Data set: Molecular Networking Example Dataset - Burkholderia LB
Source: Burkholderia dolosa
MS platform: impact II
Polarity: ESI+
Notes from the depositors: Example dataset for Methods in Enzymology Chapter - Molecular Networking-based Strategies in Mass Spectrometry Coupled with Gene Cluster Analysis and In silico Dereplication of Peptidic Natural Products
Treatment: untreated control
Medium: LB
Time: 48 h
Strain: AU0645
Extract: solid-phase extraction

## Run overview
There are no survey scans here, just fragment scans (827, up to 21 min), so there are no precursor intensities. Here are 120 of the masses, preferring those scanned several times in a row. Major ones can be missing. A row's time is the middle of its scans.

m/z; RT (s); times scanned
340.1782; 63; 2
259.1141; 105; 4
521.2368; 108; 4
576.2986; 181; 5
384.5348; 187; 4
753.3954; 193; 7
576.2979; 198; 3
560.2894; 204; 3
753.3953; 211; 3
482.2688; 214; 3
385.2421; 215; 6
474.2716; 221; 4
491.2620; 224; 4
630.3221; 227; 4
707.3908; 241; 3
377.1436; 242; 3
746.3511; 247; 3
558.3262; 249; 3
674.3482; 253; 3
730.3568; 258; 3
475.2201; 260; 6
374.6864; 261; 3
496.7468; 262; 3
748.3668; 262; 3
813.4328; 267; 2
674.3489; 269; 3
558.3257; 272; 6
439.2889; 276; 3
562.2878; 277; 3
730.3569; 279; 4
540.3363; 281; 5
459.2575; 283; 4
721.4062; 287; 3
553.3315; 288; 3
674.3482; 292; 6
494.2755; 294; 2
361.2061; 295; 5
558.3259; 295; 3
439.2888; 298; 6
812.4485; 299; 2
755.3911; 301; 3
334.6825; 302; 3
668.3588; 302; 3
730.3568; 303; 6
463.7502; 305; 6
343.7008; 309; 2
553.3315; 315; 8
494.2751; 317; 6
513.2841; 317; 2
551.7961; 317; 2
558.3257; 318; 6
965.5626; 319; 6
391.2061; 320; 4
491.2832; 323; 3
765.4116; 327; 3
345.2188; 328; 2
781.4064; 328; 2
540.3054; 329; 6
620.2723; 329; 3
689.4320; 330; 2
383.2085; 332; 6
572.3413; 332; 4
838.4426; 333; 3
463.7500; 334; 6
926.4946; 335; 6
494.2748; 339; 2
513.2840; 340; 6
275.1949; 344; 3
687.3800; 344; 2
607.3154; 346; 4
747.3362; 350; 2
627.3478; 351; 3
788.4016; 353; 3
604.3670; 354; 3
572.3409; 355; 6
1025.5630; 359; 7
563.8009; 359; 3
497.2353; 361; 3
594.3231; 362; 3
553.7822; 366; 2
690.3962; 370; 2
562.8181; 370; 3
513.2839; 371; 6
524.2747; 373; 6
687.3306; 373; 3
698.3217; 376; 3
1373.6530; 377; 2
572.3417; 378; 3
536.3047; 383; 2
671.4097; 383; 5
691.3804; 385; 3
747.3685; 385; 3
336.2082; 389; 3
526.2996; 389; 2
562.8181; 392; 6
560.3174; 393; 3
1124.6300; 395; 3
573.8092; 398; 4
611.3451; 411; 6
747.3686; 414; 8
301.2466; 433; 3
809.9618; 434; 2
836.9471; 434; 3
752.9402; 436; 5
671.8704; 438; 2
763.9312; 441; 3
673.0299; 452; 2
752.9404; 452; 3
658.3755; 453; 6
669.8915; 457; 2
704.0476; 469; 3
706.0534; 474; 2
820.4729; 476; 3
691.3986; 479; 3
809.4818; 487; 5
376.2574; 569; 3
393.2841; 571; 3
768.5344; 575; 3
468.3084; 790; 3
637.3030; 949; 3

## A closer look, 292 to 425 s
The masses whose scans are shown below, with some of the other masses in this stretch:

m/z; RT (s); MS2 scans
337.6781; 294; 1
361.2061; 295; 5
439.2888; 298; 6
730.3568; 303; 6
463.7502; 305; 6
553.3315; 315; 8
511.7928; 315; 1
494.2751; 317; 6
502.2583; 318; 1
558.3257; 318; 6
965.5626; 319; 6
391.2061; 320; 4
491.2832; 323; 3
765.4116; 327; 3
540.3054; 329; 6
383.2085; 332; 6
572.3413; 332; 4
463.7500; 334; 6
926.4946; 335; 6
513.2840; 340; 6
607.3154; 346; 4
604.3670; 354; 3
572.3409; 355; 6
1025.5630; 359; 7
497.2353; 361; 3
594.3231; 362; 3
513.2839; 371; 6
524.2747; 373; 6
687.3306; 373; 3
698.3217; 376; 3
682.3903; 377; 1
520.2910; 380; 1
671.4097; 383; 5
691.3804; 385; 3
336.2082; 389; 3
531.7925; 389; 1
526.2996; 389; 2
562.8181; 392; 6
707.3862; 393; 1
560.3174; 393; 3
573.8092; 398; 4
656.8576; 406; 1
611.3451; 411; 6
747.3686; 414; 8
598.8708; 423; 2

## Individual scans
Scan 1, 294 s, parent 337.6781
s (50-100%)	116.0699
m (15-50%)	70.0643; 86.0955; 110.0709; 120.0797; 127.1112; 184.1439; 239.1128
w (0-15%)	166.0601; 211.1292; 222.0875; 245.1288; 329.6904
Low-mass fragments fit 116.0699 C5H10NO2+, 86.0955 C5H12N+, 70.0643 C4H8N+. Often a marker: 86.0955 (leucine or isoleucine immonium), 70.0643 (proline immonium); isomers are possible. Formula: undetermined. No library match.

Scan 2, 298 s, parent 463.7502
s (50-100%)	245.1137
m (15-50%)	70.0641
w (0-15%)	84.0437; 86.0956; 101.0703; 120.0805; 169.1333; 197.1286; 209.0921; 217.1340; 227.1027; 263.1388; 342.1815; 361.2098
Low-mass fragments fit 86.0956 C5H12N+, 70.0641 C4H8N+. Often a marker: 70.0641 (proline immonium); isomers are possible. Formula: undetermined. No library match.

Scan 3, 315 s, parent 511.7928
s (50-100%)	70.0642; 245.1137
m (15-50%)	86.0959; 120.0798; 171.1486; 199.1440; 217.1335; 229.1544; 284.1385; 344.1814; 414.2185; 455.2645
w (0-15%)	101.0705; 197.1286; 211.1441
Low-mass fragments fit 101.0705 C4H9N2O+, 86.0959 C5H12N+, 70.0642 C4H8N+. Often a marker: 86.0959 (leucine or isoleucine immonium), 70.0642 (proline immonium); isomers are possible. Formula: undetermined. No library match.

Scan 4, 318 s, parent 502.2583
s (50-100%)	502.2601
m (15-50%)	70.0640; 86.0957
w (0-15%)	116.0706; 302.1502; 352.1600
Low-mass fragments fit 116.0706 C5H10NO2+, 86.0957 C5H12N+, 70.0640 C4H8N+. Often a marker: 86.0957 (leucine or isoleucine immonium), 70.0640 (proline immonium); isomers are possible. Formula: undetermined. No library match.

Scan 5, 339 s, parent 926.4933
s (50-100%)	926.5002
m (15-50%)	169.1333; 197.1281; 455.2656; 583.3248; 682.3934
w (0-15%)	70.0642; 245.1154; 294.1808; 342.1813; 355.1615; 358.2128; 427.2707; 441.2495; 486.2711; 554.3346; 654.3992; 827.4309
Tentative composition C45H68N9O12+.
Structure candidates for C45H67N9O12 [M+H]+, most likely first:
  CCC(C)C(NC(=O)C(Cc1ccccc1)NC(=O)C1CCCN1C(=O)C1CCCN1C(=O)C(N)C(C)C)C(=O)NC(CCC(N)=O)C(=O)N1CCCC1C(=O)NC(CCC(=O)O)C(=O)O, p=11%
  CC(C)CC(NC(=O)C(Cc1ccccc1)NC(=O)C1CCCN1C(=O)C1CCCN1C(=O)C(N)C(C)C)C(=O)NC(CCC(N)=O)C(=O)N1CCCC1C(=O)NC(CCC(=O)O)C(=O)O (in silico), p=3%
  other, p=86%
Peak formulas, by exact mass:
  926.5002 C45H68N9O12+ precursor
  827.4309 C40H59N8O11+
  197.1281 C10H17N2O2+
  169.1333 C9H17N2O+
  70.0642 C4H8N+

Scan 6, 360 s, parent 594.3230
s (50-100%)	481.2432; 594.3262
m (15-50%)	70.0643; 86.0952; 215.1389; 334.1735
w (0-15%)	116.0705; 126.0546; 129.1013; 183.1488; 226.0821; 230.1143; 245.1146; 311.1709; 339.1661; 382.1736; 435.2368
Tentative composition C30H45N5NaO6+.
Structure candidates for C30H45N5O6 [M+Na]+, most likely first:
  CC(C)CC(NC(=O)C(Cc1ccccc1)NC(=O)C1CCCN1C(=O)C1CCCN1C(=O)C(N)C(C)C)C(=O)O, p=13%
  other, p=87%
Peak formulas, by exact mass:
  594.3262 C30H45N5NaO6+ precursor
  183.1488 C10H19N2O+
  126.0546 C6H8NO2+
  116.0705 C5H10NO2+
  86.0952 C5H12N+
  70.0643 C4H8N+

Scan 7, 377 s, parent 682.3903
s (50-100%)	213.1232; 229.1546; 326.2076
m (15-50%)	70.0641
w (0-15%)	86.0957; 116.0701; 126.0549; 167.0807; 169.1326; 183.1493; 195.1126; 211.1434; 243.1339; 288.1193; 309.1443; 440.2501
Tentative composition C35H52N7O7+.
Peak formulas, by exact mass:
  229.1546 C11H21N2O3+
  213.1232 C10H17N2O3+
  211.1434 C11H19N2O2+
  195.1126 C10H15N2O2+
  183.1493 C10H19N2O+
  167.0807 C8H11N2O2+
  126.0549 C6H8NO2+
  116.0701 C5H10NO2+
  86.0957 C5H12N+
  70.0641 C4H8N+

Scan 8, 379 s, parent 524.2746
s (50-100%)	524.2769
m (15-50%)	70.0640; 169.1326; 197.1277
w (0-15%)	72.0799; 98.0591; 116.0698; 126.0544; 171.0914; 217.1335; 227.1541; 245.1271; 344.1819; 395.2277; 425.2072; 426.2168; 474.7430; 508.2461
Low-mass fragments fit 72.0799 C4H10N+, 70.0640 C4H8N+. Often a marker: 70.0640 (proline immonium); isomers are possible. Formula: undetermined. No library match.

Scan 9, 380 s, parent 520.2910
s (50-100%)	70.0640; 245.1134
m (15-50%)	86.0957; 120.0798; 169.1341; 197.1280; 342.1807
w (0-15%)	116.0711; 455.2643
Low-mass fragments fit 116.0711 C5H10NO2+, 86.0957 C5H12N+, 70.0640 C4H8N+. Often a marker: 86.0957 (leucine or isoleucine immonium), 70.0640 (proline immonium); isomers are possible. Formula: undetermined. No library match.

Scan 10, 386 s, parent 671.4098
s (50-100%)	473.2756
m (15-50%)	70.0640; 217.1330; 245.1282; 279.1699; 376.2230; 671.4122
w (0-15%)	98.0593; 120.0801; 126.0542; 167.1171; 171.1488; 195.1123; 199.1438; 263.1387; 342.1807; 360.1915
[M+H]+ of C35H54N6O7; a weak lead is CC(C)CC(NC(=O)C(Cc1ccccc1)NC(=O)C1CCCN1C(=O)C1CCCN1C(=O)C(NC(=O)C(N)C(C)C)C(C)C)C(=O)O or something close to it. Likely class: Polypeptides.
Peak formulas, by exact mass:
  671.4122 C35H55N6O7+ precursor
  342.1807 C19H24N3O3+
  279.1699 C15H23N2O3+
  263.1387 C14H19N2O3+
  245.1282 C14H17N2O2+
  217.1330 C13H17N2O+
  199.1438 C10H19N2O2+
  195.1123 C10H15N2O2+
  171.1488 C9H19N2O+
  167.1171 C9H15N2O+
  126.0542 C6H8NO2+
  120.0801 C8H10N+
  98.0593 C5H8NO+
  70.0640 C4H8N+

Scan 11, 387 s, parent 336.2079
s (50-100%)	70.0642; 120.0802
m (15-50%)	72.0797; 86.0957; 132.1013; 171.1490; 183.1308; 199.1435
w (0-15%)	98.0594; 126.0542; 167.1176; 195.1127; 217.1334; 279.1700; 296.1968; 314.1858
Low-mass fragments fit 86.0957 C5H12N+, 72.0797 C4H10N+, 70.0642 C4H8N+. Often a marker: 86.0957 (leucine or isoleucine immonium), 70.0642 (proline immonium); isomers are possible. Formula: undetermined. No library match.

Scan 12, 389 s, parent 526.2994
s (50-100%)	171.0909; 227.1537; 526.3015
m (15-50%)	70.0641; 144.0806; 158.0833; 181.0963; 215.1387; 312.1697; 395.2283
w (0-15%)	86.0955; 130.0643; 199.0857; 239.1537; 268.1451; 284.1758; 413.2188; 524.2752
Tentative composition C28H40N5O5+.
Structure candidates for C28H39N5O5 [M+H]+, most likely first:
  CC(C)CC1NC(C(=O)NCC(=O)N2CCCC2C(=O)NC(C(=O)O)C(C)C)Cc2c[nH]c3cccc1c23 (in silico), p=11%
  other, p=89%
Peak formulas, by exact mass:
  526.3015 C28H40N5O5+ precursor
  312.1697 C18H22N3O2+
  284.1758 C17H22N3O+
  268.1451 C16H18N3O+
  239.1537 C16H19N2+
  227.1537 C15H19N2+
  215.1387 C10H19N2O3+
  199.0857 C12H11N2O+
  181.0963 C9H13N2O2+
  171.0909 C11H11N2+
  144.0806 C10H10N+
  130.0643 C9H8N+
  86.0955 C5H12N+
  70.0641 C4H8N+

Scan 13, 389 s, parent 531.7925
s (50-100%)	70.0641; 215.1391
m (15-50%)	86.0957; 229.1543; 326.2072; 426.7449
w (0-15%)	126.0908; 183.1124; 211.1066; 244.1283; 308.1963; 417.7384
Low-mass fragments fit 86.0957 C5H12N+, 70.0641 C4H8N+. Often a marker: 86.0957 (leucine or isoleucine immonium), 70.0641 (proline immonium); isomers are possible. Formula: undetermined. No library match.

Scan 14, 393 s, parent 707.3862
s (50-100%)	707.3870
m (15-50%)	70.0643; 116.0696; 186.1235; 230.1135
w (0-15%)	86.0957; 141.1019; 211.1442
Low-mass fragments fit 116.0696 C5H10NO2+, 86.0957 C5H12N+, 70.0643 C4H8N+. Often a marker: 86.0957 (leucine or isoleucine immonium), 70.0643 (proline immonium); isomers are possible. Formula: undetermined. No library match.

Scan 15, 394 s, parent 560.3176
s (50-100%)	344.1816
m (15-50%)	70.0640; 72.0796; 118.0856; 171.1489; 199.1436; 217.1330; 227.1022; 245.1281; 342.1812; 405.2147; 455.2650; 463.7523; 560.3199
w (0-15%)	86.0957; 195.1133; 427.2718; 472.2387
Low-mass fragments fit 118.0856 C5H12NO2+, 86.0957 C5H12N+, 72.0796 C4H10N+, 70.0640 C4H8N+. Often a marker: 70.0640 (proline immonium); isomers are possible. Formula: undetermined. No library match.

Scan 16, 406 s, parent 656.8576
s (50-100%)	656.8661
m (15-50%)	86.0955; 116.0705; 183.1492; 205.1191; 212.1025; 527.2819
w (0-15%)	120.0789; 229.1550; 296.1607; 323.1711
Low-mass fragments fit 116.0705 C5H10NO2+, 86.0955 C5H12N+. Often a marker: 86.0955 (leucine or isoleucine immonium); isomers are possible. Formula: undetermined. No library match.

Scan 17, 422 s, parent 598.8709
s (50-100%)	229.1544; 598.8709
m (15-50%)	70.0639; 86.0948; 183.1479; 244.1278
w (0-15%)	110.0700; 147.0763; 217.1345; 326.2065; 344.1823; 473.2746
Low-mass fragments fit 86.0948 C5H12N+, 70.0639 C4H8N+. Often a marker: 86.0948 (leucine or isoleucine immonium), 70.0639 (proline immonium); isomers are possible. Formula: undetermined. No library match.

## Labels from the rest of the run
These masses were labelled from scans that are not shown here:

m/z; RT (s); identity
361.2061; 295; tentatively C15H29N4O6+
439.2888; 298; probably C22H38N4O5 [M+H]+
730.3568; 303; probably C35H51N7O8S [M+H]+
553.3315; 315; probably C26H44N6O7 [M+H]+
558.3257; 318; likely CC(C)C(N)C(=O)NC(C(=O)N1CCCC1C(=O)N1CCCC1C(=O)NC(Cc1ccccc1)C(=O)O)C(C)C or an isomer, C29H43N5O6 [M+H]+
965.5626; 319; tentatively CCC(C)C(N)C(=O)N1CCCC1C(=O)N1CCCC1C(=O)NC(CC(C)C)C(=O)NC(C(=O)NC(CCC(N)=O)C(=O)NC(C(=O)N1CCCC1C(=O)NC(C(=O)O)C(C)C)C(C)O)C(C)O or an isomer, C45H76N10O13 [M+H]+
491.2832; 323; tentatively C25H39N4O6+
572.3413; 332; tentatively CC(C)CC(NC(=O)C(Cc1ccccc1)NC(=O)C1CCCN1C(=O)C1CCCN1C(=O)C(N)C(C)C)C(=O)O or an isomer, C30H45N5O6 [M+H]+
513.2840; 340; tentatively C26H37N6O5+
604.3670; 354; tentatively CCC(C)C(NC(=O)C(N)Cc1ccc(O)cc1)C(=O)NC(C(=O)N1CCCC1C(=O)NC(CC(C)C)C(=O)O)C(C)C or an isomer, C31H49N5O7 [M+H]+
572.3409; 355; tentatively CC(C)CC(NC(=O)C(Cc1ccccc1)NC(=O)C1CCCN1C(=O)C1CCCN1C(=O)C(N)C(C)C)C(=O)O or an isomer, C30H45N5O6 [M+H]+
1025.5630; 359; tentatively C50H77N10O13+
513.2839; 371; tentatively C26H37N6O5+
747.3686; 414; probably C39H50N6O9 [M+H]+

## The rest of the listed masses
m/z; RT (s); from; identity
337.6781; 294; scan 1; not assigned
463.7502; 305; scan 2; not assigned
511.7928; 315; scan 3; not assigned
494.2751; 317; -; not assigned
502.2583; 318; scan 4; not assigned
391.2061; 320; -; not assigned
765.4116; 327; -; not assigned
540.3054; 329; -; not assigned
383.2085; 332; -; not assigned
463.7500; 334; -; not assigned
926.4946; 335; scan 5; tentatively C45H68N9O12+
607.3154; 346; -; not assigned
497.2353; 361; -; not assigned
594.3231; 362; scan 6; tentatively C30H45N5NaO6+
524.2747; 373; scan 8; not assigned
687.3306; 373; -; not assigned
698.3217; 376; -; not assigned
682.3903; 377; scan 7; tentatively C35H52N7O7+
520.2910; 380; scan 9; not assigned
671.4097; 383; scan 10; tentatively CC(C)CC(NC(=O)C(Cc1ccccc1)NC(=O)C1CCCN1C(=O)C1CCCN1C(=O)C(NC(=O)C(N)C(C)C)C(C)C)C(=O)O or an isomer, C35H54N6O7 [M+H]+
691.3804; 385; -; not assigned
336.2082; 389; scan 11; not assigned
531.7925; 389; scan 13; not assigned
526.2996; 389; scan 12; tentatively C28H40N5O5+
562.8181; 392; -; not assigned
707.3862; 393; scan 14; not assigned
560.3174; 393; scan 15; not assigned
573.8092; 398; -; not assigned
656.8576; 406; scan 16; not assigned
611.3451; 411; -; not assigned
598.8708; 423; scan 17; not assigned